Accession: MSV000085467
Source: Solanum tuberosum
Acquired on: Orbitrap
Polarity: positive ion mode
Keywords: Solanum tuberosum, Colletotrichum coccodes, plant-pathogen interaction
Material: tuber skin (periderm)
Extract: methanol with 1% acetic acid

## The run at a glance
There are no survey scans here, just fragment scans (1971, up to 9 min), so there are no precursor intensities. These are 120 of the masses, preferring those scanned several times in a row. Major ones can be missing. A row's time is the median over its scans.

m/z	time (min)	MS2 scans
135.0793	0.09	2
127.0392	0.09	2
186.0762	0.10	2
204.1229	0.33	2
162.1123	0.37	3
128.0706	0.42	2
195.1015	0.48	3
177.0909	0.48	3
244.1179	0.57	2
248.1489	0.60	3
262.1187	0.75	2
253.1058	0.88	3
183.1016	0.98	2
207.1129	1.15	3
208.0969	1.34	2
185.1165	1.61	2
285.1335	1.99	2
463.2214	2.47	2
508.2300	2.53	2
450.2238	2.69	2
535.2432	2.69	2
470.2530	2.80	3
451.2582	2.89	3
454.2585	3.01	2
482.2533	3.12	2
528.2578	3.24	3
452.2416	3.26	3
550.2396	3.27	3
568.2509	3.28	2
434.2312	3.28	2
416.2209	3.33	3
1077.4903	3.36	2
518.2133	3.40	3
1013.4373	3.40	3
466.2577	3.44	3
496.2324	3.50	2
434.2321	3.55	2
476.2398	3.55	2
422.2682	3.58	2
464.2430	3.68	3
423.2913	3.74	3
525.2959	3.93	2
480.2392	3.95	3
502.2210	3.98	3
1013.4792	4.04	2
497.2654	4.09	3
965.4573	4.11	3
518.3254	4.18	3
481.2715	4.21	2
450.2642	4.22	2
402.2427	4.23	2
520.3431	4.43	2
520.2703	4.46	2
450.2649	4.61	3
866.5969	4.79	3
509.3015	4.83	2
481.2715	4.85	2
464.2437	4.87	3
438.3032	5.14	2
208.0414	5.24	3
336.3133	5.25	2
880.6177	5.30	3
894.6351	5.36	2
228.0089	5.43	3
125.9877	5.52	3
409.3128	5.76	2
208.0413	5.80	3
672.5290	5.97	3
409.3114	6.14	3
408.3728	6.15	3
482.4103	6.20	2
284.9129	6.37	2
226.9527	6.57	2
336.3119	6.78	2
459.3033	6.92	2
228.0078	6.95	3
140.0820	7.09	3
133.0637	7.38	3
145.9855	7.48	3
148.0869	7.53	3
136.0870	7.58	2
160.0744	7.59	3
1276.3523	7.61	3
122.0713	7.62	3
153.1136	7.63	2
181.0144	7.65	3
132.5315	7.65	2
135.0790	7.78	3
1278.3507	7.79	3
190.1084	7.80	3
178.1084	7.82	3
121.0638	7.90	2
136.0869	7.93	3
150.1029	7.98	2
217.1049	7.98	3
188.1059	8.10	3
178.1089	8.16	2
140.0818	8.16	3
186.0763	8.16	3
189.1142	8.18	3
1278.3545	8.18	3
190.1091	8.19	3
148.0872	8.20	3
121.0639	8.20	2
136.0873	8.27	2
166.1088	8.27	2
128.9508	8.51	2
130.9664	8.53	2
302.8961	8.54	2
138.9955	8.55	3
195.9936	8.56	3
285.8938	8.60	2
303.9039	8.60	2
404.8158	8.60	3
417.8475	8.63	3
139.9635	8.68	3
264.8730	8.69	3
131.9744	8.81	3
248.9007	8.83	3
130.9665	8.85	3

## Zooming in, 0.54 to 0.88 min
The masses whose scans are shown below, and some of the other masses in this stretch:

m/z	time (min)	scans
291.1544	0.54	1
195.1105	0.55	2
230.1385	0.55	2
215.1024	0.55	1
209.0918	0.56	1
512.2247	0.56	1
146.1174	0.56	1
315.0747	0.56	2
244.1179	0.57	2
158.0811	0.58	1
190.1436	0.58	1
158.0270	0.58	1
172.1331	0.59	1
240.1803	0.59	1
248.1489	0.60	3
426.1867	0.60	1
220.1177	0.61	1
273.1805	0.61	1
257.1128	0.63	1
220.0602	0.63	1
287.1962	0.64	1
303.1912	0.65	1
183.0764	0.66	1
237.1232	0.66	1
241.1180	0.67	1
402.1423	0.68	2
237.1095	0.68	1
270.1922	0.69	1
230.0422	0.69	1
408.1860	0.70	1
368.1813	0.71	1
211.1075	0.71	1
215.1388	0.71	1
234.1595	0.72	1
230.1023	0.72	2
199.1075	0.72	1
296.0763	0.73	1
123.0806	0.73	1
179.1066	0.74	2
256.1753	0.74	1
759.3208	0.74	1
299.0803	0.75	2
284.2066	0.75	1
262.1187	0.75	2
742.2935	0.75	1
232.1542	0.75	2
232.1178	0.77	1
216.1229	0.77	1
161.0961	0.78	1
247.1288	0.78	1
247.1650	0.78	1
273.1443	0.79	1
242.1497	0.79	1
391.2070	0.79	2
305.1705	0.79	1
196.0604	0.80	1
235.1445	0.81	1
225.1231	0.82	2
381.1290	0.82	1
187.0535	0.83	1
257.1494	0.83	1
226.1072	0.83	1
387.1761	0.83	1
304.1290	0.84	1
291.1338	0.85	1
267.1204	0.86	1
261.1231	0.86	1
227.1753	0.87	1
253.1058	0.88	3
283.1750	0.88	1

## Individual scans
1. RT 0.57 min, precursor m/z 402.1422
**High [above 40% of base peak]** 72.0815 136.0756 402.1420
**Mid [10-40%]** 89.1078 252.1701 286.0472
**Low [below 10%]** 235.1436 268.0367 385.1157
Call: Best ion formula, uncertain: C18H25KN3O5+.
Assigned peaks: 72.0815 C4H10N+; 89.1078 C4H13N2+; 136.0756 C8H10NO+; 235.1436 C13H19N2O2+ (loss of C5H6KNO3); 252.1701 C13H22N3O2+ (loss of C5H3KO3); 268.0367 C13H11KNO3+ (loss of C5H14N2O2); 286.0472 C13H13KNO4+ (loss of C5H12N2O); 385.1157 C18H22KN2O5+ (loss of NH3); 402.1420 precursor

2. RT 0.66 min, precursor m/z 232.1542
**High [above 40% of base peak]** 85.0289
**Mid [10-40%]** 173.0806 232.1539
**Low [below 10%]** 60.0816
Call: [M]+ of CAR 4:0, C11H22NO4; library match, given at the level the spectrum supports. Compound class: acylcarnitine.
Assigned peaks: 60.0816 C3H10N+ (loss of C8H12O4); 85.0289 C4H5O2+ (loss of C7H17NO2); 173.0806 C8H13O4+ (loss of C3H9N); 232.1539 precursor

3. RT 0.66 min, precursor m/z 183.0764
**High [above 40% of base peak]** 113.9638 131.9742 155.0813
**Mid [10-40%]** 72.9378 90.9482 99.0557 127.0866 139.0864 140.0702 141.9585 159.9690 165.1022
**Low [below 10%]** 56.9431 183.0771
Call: The ion is C8H11N2O3+. May be an in-source fragment. Much of the strong signal is not assigned to this ion.

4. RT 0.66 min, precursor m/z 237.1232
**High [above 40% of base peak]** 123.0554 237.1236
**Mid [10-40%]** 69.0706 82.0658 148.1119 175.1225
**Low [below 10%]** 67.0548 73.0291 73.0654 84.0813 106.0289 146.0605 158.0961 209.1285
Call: C12H17N2O3+; most likely C12H16N2O3 as [M+H]+. No structure assigned.
Assigned peaks: 67.0548 C5H7+ (loss of C7H10N2O3); 69.0706 C5H9+ (loss of C7H8N2O3); 73.0291 C3H5O2+ (loss of C9H12N2O); 73.0654 C4H9O+ (loss of C8H8N2O2); 82.0658 C5H8N+ (loss of C7H9NO3); 84.0813 C5H10N+ (loss of C7H7NO3); 106.0289 C6H4NO+ (loss of C6H13NO2); 123.0554 C6H7N2O+ (loss of C6H10O2); 146.0605 C9H8NO+ (loss of C3H9NO2); 148.1119 C10H14N+ (loss of C2H3NO3); 158.0961 C11H12N+ (loss of CH5NO3); 175.1225 C11H15N2+ (loss of CH2O3); 209.1285 C11H17N2O2+ (loss of CO); 237.1236 precursor

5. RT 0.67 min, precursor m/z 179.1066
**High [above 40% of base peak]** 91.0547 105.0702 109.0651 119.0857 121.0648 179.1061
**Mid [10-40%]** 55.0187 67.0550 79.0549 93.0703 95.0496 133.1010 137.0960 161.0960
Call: The ion is C11H15O2+.
Assigned peaks: 55.0187 C3H3O+ (loss of C8H12O); 67.0550 C5H7+ (loss of C6H8O2); 79.0549 C6H7+ (loss of C5H8O2); 91.0547 C7H7+ (loss of C4H8O2); 93.0703 C7H9+ (loss of C4H6O2); 95.0496 C6H7O+ (loss of C5H8O); 105.0702 C8H9+ (loss of C3H6O2); 109.0651 C7H9O+ (loss of C4H6O); 119.0857 C9H11+ (loss of C2H4O2); 121.0648 C8H9O+ (loss of C3H6O); 133.1010 C10H13+ (loss of CH2O2); 137.0960 C9H13O+ (loss of C2H2O); 161.0960 C11H13O+ (loss of H2O); 179.1061 precursor

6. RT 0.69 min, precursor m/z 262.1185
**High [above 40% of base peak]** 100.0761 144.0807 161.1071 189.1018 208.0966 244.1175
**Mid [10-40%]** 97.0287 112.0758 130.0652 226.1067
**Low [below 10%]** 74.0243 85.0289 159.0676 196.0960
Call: C13H16N3O3+; most likely C13H15N3O3 as [M+H]+. No structure assigned.
Assigned peaks: 74.0243 C2H4NO2+ (loss of C11H12N2O); 85.0289 C4H5O2+ (loss of C9H11N3O); 97.0287 C5H5O2+ (loss of C8H11N3O); 100.0761 C5H10NO+ (loss of C8H6N2O2); 112.0758 C6H10NO+ (loss of C7H6N2O2); 130.0652 C9H8N+ (loss of C4H8N2O3); 144.0807 C10H10N+ (loss of C3H6N2O3); 161.1071 C10H13N2+ (loss of C3H3NO3); 189.1018 C11H13N2O+ (loss of C2H3NO2); 208.0966 C11H14NO3+ (loss of C2H2N2)
Structure candidates for C13H15N3O3 [M+H]+, most likely first: 2-amino-3-[2-(1H-indol-3-yl)ethylamino]-3-oxopropanoic acid, NC(C(=O)O)C(=O)NCCc1c[nH]c2ccccc12 0.32; Glycyl-tryptophan, NCC(=O)NC(Cc1c[nH]c2ccccc12)C(=O)O 0.09; other 0.59

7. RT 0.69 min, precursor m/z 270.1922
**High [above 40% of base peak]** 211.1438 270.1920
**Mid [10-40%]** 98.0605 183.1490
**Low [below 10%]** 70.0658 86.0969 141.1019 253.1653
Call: C12H24N5O2+; most likely C12H23N5O2 as [M+H]+. No structure assigned. Likely class: Carboxylic acids and derivatives.
Assigned peaks: 70.0658 C4H8N+; 86.0969 C5H12N+ (loss of C7H12N4O2); 98.0605 C5H8NO+ (loss of C7H16N4O); 141.1019 C7H13N2O+ (loss of C5H11N3O); 183.1490 C10H19N2O+ (loss of C2H5N3O); 211.1438 C11H19N2O2+ (loss of CH5N3); 253.1653 C12H21N4O2+ (loss of NH3); 270.1920 precursor
Structure candidates for C12H23N5O2 [M+H]+, most likely first: cyclo(L-Leu-Arg), CC(C)CC1NC(=O)C(CCCNC(=N)N)NC1=O 0.44; CCC(C)C1NC(=O)C(CCCNC(=N)N)NC1=O (in silico) 0.07; other 0.49

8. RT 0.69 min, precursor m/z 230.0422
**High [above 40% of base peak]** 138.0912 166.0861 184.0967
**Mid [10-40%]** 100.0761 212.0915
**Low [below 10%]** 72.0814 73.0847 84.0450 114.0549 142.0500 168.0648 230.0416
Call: By mass alone: 142.0500 C6H8NO3+, 84.0450 C4H6NO+, 72.0814 C4H10N+. No confident formula. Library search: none.

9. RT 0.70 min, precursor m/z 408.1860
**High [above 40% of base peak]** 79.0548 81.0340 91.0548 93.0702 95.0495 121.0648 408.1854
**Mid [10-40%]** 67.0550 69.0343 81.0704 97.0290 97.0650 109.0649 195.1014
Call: C17H30NO10+; most likely C17H26O10 as [M+NH4]+. No structure assigned.
Assigned peaks: 67.0550 C5H7+; 69.0343 C4H5O+; 79.0548 C6H7+; 81.0340 C5H5O+; 81.0704 C6H9+; 91.0548 C7H7+; 93.0702 C7H9+; 95.0495 C6H7O+; 97.0290 C5H5O2+; 97.0650 C6H9O+; 109.0649 C7H9O+; 121.0648 C8H9O+; 195.1014 C11H15O3+; 408.1854 precursor

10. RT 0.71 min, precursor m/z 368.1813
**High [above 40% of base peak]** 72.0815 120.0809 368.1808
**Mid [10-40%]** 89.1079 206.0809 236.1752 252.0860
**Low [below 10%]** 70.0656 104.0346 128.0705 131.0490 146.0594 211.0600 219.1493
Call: C17H26N3O6+; most likely C17H25N3O6 as [M+H]+. No structure assigned. Likely class: Carboxylic acids and derivatives.
Assigned peaks: 70.0656 C4H8N+; 72.0815 C4H10N+; 89.1079 C4H13N2+; 104.0346 C3H6NO3+; 120.0809 C8H10N+; 128.0705 C6H10NO2+; 131.0490 C9H7O+; 206.0809 C11H12NO3+ (loss of C6H14N2O3); 211.0600 C10H11O5+ (loss of C7H15N3O); 219.1493 C13H19N2O+ (loss of C4H7NO5); 236.1752 C13H22N3O+ (loss of C4H4O5); 252.0860 C12H14NO5+ (loss of C5H12N2O); 368.1808 precursor
Structure candidates for C17H25N3O6 [M+H]+, most likely first: NCCCCNC(=O)C(Cc1ccccc1)NC(=O)C(O)C(O)C(=O)O (in silico) 0.15; other 0.85

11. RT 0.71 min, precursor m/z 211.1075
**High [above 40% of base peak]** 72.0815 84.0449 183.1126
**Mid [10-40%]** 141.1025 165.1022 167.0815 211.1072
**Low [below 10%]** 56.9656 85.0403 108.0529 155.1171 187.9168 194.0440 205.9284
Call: The ion is C10H15N2O3+. Likely class: Carboxylic acids and derivatives.
Assigned peaks: 72.0815 C4H10N+ (loss of C6H5NO3); 84.0449 C4H6NO+ (loss of C6H9NO2); 85.0403 C3H5N2O+ (loss of C7H10O2); 141.1025 C7H13N2O+ (loss of C3H2O2); 165.1022 C9H13N2O+ (loss of CH2O2); 167.0815 C8H11N2O2+ (loss of C2H4O); 183.1126 C9H15N2O2+ (loss of CO); 211.1072 precursor

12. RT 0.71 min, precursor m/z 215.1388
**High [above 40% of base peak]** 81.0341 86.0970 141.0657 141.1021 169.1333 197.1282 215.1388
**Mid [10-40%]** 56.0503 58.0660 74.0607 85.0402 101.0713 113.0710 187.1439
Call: C10H19N2O3+; most likely C10H18N2O3 as [M+H]+. No structure assigned.
Assigned peaks: 56.0503 C3H6N+ (loss of C7H13NO3); 58.0660 C3H8N+ (loss of C7H11NO3); 74.0607 C3H8NO+ (loss of C7H11NO2); 81.0341 C5H5O+ (loss of C5H14N2O2); 85.0402 C3H5N2O+ (loss of C7H14O2); 86.0970 C5H12N+ (loss of C5H7NO3); 101.0713 C4H9N2O+ (loss of C6H10O2); 113.0710 C5H9N2O+ (loss of C5H10O2); 141.0657 C6H9N2O2+ (loss of C4H10O); 141.1021 C7H13N2O+ (loss of C3H6O2); 169.1333 C9H17N2O+ (loss of CH2O2); 187.1439 C9H19N2O2+ (loss of CO); 197.1282 C10H17N2O2+ (loss of H2O); 215.1388 precursor
Structure candidates for C10H18N2O3 [M+H]+, most likely first: CC(C)CC1NC(=O)C(C(C)O)NC1=O 0.23; 3-butan-2-yl-6-(1-hydroxyethyl)piperazine-2,5-dione, CCC(C)C1NC(=O)C(C(C)O)NC1=O (in silico) 0.10; CC(C)CC1NC(C(C)C(=O)O)NC1=O 0.03; other 0.64

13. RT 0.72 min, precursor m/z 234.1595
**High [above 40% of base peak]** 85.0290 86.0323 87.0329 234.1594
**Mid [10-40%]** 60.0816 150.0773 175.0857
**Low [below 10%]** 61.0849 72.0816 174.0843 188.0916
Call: Best ion formula, uncertain: C11H22NO4+. What was isolated is the M+2 isotope of that ion.

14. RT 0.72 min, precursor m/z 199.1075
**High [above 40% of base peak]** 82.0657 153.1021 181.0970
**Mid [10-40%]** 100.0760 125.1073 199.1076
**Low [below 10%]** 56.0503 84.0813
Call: C9H15N2O3+; most likely C9H14N2O3 as [M+H]+. No structure assigned. Likely class: Carboxylic acids and derivatives.
Assigned peaks: 56.0503 C3H6N+ (loss of C6H9NO3); 82.0657 C5H8N+ (loss of C4H7NO3); 84.0813 C5H10N+ (loss of C4H5NO3); 100.0760 C5H10NO+ (loss of C4H5NO2); 125.1073 C7H13N2+ (loss of C2H2O3); 153.1021 C8H13N2O+ (loss of CH2O2); 181.0970 C9H13N2O2+ (loss of H2O); 199.1076 precursor
Structure candidates for C9H14N2O3 [M+H]+, most likely first: CC1NC(=O)C2CCCC(O)N2C1=O (in silico) 0.06; CC1NC(=O)C2CC(O)CCN2C1=O (in silico) 0.04; other 0.90

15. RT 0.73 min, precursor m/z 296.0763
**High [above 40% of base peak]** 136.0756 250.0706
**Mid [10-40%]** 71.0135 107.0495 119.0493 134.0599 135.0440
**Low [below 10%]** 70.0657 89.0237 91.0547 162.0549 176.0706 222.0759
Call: [M+H]+ of C13H13NO7; best candidate, uncertain: O=C(O)C(Cc1ccc(O)cc1)NC(=O)C1OC1C(=O)O.
Assigned peaks: 70.0657 C4H8N+; 71.0135 C3H3O2+; 89.0237 C3H5O3+; 91.0547 C7H7+; 107.0495 C7H7O+ (loss of C6H7NO6); 119.0493 C8H7O+ (loss of C5H7NO6); 134.0599 C8H8NO+ (loss of C5H6O6); 135.0440 C8H7O2+ (loss of C5H7NO5); 136.0756 C8H10NO+ (loss of C5H4O6); 162.0549 C9H8NO2+ (loss of C4H6O5); 176.0706 C10H10NO2+ (loss of C3H4O5); 222.0759 C11H12NO4+ (loss of C2H2O3); 250.0706 C12H12NO5+ (loss of CH2O2)
Structure candidates for C13H13NO7 [M+H]+, most likely first: O=C(O)C(Cc1ccc(O)cc1)NC(=O)C1OC1C(=O)O 0.58; other 0.42

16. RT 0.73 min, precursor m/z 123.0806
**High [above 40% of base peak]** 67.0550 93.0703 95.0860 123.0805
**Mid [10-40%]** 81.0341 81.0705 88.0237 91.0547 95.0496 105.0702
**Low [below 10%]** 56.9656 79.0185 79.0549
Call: The ion is C8H11O+.
Assigned peaks: 67.0550 C5H7+ (loss of C3H4O); 79.0185 C5H3O+ (loss of C3H8); 79.0549 C6H7+ (loss of C2H4O); 81.0341 C5H5O+ (loss of C3H6); 81.0705 C6H9+ (loss of C2H2O); 91.0547 C7H7+ (loss of CH4O); 93.0703 C7H9+ (loss of CH2O); 95.0496 C6H7O+ (loss of C2H4); 95.0860 C7H11+ (loss of CO); 105.0702 C8H9+ (loss of H2O); 123.0805 precursor

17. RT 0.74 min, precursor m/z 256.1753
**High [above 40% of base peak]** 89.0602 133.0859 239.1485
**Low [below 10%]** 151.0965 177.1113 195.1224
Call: pentaethylene glycol, OCCOCCOCCOCCOCCO; C10H22O6, [M+NH4]+. No standard was run. Likely class: Organooxygen compounds.
Assigned peaks: 89.0602 C4H9O2+; 133.0859 C6H13O3+; 151.0965 C6H15O4+ (loss of C4H11NO2); 195.1224 C8H19O5+ (loss of C2H7NO); 239.1485 C10H23O6+ (loss of NH3)
Structure candidates for C10H22O6 [M+NH4]+, most likely first: pentaethylene glycol, OCCOCCOCCOCCOCCO 0.91; other 0.09

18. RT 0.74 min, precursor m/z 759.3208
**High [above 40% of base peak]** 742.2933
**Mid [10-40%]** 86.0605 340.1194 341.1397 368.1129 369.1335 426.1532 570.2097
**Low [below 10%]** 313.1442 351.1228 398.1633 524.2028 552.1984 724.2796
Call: Mass differences fit NH3 to 742.2933. By mass alone: 86.0605 C4H8NO+. Ranked ion formulas (unconfirmed): C34H51N2O17+, score 0.10; C43H48N2NaO9+, score 0.10; C38H48N4NaO11+, score 0.09. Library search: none.

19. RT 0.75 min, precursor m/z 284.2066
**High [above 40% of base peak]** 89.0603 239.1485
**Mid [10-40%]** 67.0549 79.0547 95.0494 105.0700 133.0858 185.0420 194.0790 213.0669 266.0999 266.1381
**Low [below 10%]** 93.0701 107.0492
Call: C12H30NO6+; most likely C12H26O6 as [M+NH4]+. No structure assigned. A better scan would help confirm this.
Assigned peaks: 67.0549 C5H7+; 79.0547 C6H7+; 89.0603 C4H9O2+; 93.0701 C7H9+; 95.0494 C6H7O+; 105.0700 C8H9+; 107.0492 C7H7O+; 133.0858 C6H13O3+; 239.1485 C10H23O6+ (loss of C2H7N)

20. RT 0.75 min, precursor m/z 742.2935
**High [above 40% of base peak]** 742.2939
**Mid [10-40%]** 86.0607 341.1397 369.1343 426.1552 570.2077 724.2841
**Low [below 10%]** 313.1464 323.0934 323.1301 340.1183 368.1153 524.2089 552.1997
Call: Mass differences fit H2O to 724.2841. By mass alone: 86.0607 C4H8NO+. Ranked ion formulas (unconfirmed): C39H47F2NO9P+, score 0.48; C40H47ClF2NO8+, score 0.48. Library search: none.

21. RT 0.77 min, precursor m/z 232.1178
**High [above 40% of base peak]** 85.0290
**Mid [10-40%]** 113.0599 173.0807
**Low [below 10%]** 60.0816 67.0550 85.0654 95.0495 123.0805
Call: The ion is C10H18NO5+.
Assigned peaks: 60.0816 C3H10N+ (loss of C7H8O5); 67.0550 C5H7+ (loss of C5H11NO5); 85.0290 C4H5O2+ (loss of C6H13NO3); 85.0654 C5H9O+ (loss of C5H9NO4); 95.0495 C6H7O+ (loss of C4H11NO4); 113.0599 C6H9O2+ (loss of C4H9NO3); 123.0805 C8H11O+ (loss of C2H7NO4); 173.0807 C8H13O4+ (loss of C2H5NO)

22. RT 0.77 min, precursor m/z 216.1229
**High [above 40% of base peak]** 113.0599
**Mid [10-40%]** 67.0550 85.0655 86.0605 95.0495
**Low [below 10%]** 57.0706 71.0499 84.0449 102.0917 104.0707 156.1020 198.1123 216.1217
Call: C10H18NO4+; most likely C10H17NO4 as [M+H]+. No structure assigned.
Assigned peaks: 57.0706 C4H9+ (loss of C6H9NO4); 67.0550 C5H7+ (loss of C5H11NO4); 71.0499 C4H7O+ (loss of C6H11NO3); 84.0449 C4H6NO+ (loss of C6H12O3); 85.0655 C5H9O+ (loss of C5H9NO3); 86.0605 C4H8NO+ (loss of C6H10O3); 95.0495 C6H7O+ (loss of C4H11NO3); 102.0917 C5H12NO+ (loss of C5H6O3); 104.0707 C4H10NO2+ (loss of C6H8O2); 113.0599 C6H9O2+ (loss of C4H9NO2); 156.1020 C8H14NO2+ (loss of C2H4O2); 198.1123 C10H16NO3+ (loss of H2O); 216.1217 precursor
Structure candidates for C10H17NO4 [M+H]+, most likely first: Fuscoatramide, CC(=CC(=O)NCCCC(=O)O)CCO 0.27; other 0.73

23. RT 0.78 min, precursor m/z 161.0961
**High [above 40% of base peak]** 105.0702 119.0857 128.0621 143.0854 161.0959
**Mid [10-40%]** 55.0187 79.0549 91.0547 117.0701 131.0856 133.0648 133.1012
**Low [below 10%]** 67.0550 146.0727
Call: The ion is C11H13O+.
Assigned peaks: 55.0187 C3H3O+ (loss of C8H10); 67.0550 C5H7+ (loss of C6H6O); 79.0549 C6H7+ (loss of C5H6O); 91.0547 C7H7+ (loss of C4H6O); 105.0702 C8H9+ (loss of C3H4O); 117.0701 C9H9+ (loss of C2H4O); 119.0857 C9H11+ (loss of C2H2O); 128.0621 C10H8+•; 131.0856 C10H11+ (loss of CH2O); 133.0648 C9H9O+ (loss of C2H4); 133.1012 C10H13+ (loss of CO); 143.0854 C11H11+ (loss of H2O); 146.0727 C10H10O+•; 161.0959 precursor

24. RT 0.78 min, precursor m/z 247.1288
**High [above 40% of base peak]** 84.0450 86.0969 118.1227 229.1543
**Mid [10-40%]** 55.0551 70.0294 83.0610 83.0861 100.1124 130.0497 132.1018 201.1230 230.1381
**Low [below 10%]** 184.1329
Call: C10H19N2O5+; most likely C10H18N2O5 as [M+H]+. No structure assigned.
Assigned peaks: 55.0551 C4H7+ (loss of C6H12N2O5); 70.0294 C3H4NO+ (loss of C7H15NO4); 83.0610 C4H7N2+ (loss of C6H12O5); 83.0861 C6H11+ (loss of C4H8N2O5); 84.0450 C4H6NO+ (loss of C6H13NO4); 86.0969 C5H12N+ (loss of C5H7NO5); 100.1124 C6H14N+ (loss of C4H5NO5); 118.1227 C6H16NO+ (loss of C4H3NO4); 130.0497 C5H8NO3+ (loss of C5H11NO2); 132.1018 C6H14NO2+ (loss of C4H5NO3); 201.1230 C9H17N2O3+ (loss of CH2O2)

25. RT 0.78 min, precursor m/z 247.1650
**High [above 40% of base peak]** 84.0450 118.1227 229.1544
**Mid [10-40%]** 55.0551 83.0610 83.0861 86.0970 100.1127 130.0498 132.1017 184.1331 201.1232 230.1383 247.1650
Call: C11H23N2O4+; most likely C11H22N2O4 as [M+H]+. No structure assigned. Likely class: Carboxylic acids and derivatives.
Assigned peaks: 55.0551 C4H7+ (loss of C7H16N2O4); 83.0610 C4H7N2+ (loss of C7H16O4); 83.0861 C6H11+ (loss of C5H12N2O4); 84.0450 C4H6NO+ (loss of C7H17NO3); 86.0970 C5H12N+ (loss of C6H11NO4); 100.1127 C6H14N+ (loss of C5H9NO4); 118.1227 C6H16NO+ (loss of C5H7NO3); 130.0498 C5H8NO3+ (loss of C6H15NO); 132.1017 C6H14NO2+ (loss of C5H9NO2); 184.1331 C10H18NO2+ (loss of CH5NO2); 201.1232 C9H17N2O3+ (loss of C2H6O); 229.1544 C11H21N2O3+ (loss of H2O); 230.1383 C11H20NO4+ (loss of NH3); 247.1650 precursor

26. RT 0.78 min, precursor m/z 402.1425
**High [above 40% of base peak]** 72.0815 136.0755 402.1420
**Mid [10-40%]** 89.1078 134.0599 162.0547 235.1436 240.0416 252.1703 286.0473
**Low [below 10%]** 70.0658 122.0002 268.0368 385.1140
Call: Best ion formula, uncertain: C18H25KN3O5+.
Assigned peaks: 70.0658 C4H8N+; 72.0815 C4H10N+; 89.1078 C4H13N2+; 122.0002 C4H5KNO+; 134.0599 C8H8NO+; 136.0755 C8H10NO+; 162.0547 C9H8NO2+; 235.1436 C13H19N2O2+ (loss of C5H6KNO3); 240.0416 C12H11KNO2+ (loss of C6H14N2O3); 252.1703 C13H22N3O2+ (loss of C5H3KO3); 268.0368 C13H11KNO3+ (loss of C5H14N2O2); 286.0473 C13H13KNO4+ (loss of C5H12N2O); 402.1420 precursor

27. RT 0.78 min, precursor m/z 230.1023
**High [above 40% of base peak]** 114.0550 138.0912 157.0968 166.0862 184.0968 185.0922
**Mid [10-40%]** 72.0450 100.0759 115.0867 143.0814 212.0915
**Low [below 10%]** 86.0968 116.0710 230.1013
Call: The ion is C10H16NO5+. Likely class: Carboxylic acids and derivatives.
Assigned peaks: 72.0450 C3H6NO+ (loss of C7H10O4); 86.0968 C5H12N+ (loss of C5H4O5); 100.0759 C5H10NO+ (loss of C5H6O4); 114.0550 C5H8NO2+ (loss of C5H8O3); 116.0710 C5H10NO2+ (loss of C5H6O3); 138.0912 C8H12NO+ (loss of C2H4O4); 166.0862 C9H12NO2+ (loss of CH2O2 + H2O); 184.0968 C9H14NO3+ (loss of CH2O2); 212.0915 C10H14NO4+ (loss of H2O); 230.1013 precursor

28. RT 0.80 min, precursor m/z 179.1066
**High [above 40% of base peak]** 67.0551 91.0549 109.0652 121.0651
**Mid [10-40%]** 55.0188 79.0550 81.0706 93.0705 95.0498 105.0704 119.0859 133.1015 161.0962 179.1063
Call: The ion is C11H15O2+.
Assigned peaks: 55.0188 C3H3O+ (loss of C8H12O); 67.0551 C5H7+ (loss of C6H8O2); 79.0550 C6H7+ (loss of C5H8O2); 81.0706 C6H9+ (loss of C5H6O2); 91.0549 C7H7+ (loss of C4H8O2); 93.0705 C7H9+ (loss of C4H6O2); 95.0498 C6H7O+ (loss of C5H8O); 105.0704 C8H9+ (loss of C3H6O2); 109.0652 C7H9O+ (loss of C4H6O); 119.0859 C9H11+ (loss of C2H4O2); 121.0651 C8H9O+ (loss of C3H6O); 133.1015 C10H13+ (loss of CH2O2); 161.0962 C11H13O+ (loss of H2O); 179.1063 precursor

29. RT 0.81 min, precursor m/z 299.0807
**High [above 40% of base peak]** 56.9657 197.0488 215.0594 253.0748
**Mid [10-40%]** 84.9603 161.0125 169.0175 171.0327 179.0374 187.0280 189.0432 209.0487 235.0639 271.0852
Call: Likely calcium adduct ion: CaC13H18NO3Na+.

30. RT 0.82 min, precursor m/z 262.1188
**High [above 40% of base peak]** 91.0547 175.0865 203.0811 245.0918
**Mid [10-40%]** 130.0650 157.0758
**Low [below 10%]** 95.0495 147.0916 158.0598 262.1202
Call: C13H16N3O3+; most likely C13H15N3O3 as [M+H]+. No structure assigned.
Assigned peaks: 91.0547 C7H7+ (loss of C6H9N3O3); 95.0495 C6H7O+ (loss of C7H9N3O2); 130.0650 C9H8N+ (loss of C4H8N2O3); 147.0916 C9H11N2+ (loss of C4H5NO3); 157.0758 C10H9N2+ (loss of C3H7NO3); 158.0598 C10H8NO+ (loss of C3H8N2O2); 175.0865 C10H11N2O+ (loss of C3H5NO2); 203.0811 C11H11N2O2+ (loss of C2H5NO); 245.0918 C13H13N2O3+ (loss of NH3); 262.1202 precursor
Structure candidates for C13H15N3O3 [M+H]+, most likely first: 2-[(2S,5S)-5-benzyl-3,6-dioxopiperazin-2-yl]acetamide, NC(=O)CC1NC(=O)C(Cc2ccccc2)NC1=O (in silico) 0.21; other 0.79

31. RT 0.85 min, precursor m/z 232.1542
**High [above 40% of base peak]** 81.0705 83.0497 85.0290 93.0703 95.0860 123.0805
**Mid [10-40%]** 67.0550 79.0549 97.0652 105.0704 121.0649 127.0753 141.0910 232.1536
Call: Level 3: CAR 4:0 | C11H21NO4 | [M+H]+.
Assigned peaks: 67.0550 C5H7+ (loss of C6H15NO4); 79.0549 C6H7+; 81.0705 C6H9+ (loss of C5H13NO4); 83.0497 C5H7O+ (loss of C6H15NO3); 85.0290 C4H5O2+ (loss of C7H17NO2); 93.0703 C7H9+; 95.0860 C7H11+ (loss of C4H11NO4); 97.0652 C6H9O+ (loss of C5H13NO3); 105.0704 C8H9+; 121.0649 C8H9O+; 123.0805 C8H11O+; 127.0753 C7H11O2+ (loss of C4H11NO2); 141.0910 C8H13O2+ (loss of C3H9NO2); 232.1536 precursor

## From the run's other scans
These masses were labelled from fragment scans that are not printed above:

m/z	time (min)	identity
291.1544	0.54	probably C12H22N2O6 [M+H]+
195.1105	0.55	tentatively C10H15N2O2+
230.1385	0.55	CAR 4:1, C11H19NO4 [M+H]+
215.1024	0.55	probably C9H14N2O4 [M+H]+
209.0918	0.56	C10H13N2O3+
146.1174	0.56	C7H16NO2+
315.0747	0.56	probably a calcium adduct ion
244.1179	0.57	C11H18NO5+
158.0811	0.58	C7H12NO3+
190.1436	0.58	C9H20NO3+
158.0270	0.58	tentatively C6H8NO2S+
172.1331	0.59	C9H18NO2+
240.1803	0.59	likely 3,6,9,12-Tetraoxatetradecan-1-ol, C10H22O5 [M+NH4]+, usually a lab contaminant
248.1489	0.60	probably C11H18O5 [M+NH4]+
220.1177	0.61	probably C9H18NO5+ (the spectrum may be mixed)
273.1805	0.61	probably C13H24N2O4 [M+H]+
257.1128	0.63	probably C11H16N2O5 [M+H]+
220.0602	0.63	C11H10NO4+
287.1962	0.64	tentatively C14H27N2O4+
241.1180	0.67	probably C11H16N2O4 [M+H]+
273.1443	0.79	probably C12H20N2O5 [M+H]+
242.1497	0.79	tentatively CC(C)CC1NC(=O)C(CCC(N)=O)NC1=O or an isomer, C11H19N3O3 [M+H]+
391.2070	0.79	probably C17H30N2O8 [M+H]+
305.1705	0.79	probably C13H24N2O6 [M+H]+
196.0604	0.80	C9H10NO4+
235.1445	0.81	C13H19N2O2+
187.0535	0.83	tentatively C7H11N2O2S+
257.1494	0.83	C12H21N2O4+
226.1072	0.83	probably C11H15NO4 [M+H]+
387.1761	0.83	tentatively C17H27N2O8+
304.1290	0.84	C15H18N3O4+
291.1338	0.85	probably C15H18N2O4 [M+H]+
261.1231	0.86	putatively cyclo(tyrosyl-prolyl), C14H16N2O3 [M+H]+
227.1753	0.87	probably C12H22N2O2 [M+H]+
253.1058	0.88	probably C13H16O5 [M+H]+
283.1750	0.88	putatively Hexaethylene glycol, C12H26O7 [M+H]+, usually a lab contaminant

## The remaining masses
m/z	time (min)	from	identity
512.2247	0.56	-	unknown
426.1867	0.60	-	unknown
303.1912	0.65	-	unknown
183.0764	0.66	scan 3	probably C8H11N2O3+ (the spectrum may be mixed)
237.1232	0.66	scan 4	probably C12H16N2O3 [M+H]+
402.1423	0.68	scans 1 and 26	tentatively C18H25KN3O5+
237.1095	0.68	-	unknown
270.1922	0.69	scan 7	probably C12H23N5O2 [M+H]+
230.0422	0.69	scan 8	unknown
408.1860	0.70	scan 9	probably C17H26O10 [M+NH4]+
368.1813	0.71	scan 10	probably C17H25N3O6 [M+H]+
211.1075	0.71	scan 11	C10H15N2O3+
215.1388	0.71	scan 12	probably C10H18N2O3 [M+H]+
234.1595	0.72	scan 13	perhaps an isotope peak of C11H22NO4+
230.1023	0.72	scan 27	C10H16NO5+
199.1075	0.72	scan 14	probably C9H14N2O3 [M+H]+
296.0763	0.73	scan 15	tentatively O=C(O)C(Cc1ccc(O)cc1)NC(=O)C1OC1C(=O)O, C13H13NO7 [M+H]+
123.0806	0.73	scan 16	C8H11O+
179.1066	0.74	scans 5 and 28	C11H15O2+
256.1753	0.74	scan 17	pentaethylene glycol, C10H22O6 [M+NH4]+, usually a lab contaminant
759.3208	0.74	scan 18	unknown
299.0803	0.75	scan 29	probably a calcium adduct ion
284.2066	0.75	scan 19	probably C12H26O6 [M+NH4]+
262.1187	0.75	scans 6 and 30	probably C13H15N3O3 [M+H]+
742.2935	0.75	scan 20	unknown
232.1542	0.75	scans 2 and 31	putatively CAR 4:0, C11H22NO4 [M]+
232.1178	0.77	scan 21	C10H18NO5+
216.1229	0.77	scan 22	probably C10H17NO4 [M+H]+
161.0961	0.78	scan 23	C11H13O+
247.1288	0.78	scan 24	probably C10H18N2O5 [M+H]+
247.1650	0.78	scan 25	probably C11H22N2O4 [M+H]+
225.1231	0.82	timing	probably [M+H-NH3]+ of the molecule that gives 242.1497 (tentatively CC(C)CC1NC(=O)C(CCC(N)=O)NC1=O or an isomer)
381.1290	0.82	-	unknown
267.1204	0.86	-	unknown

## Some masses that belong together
- At 0.79 min, 2 masses probably come from one molecule, tentatively CC(C)CC1NC(=O)C(CCC(N)=O)NC1=O or an isomer (C11H19N3O3): 242.1497 [M+H]+ and 225.1231 [M+H-NH3]+.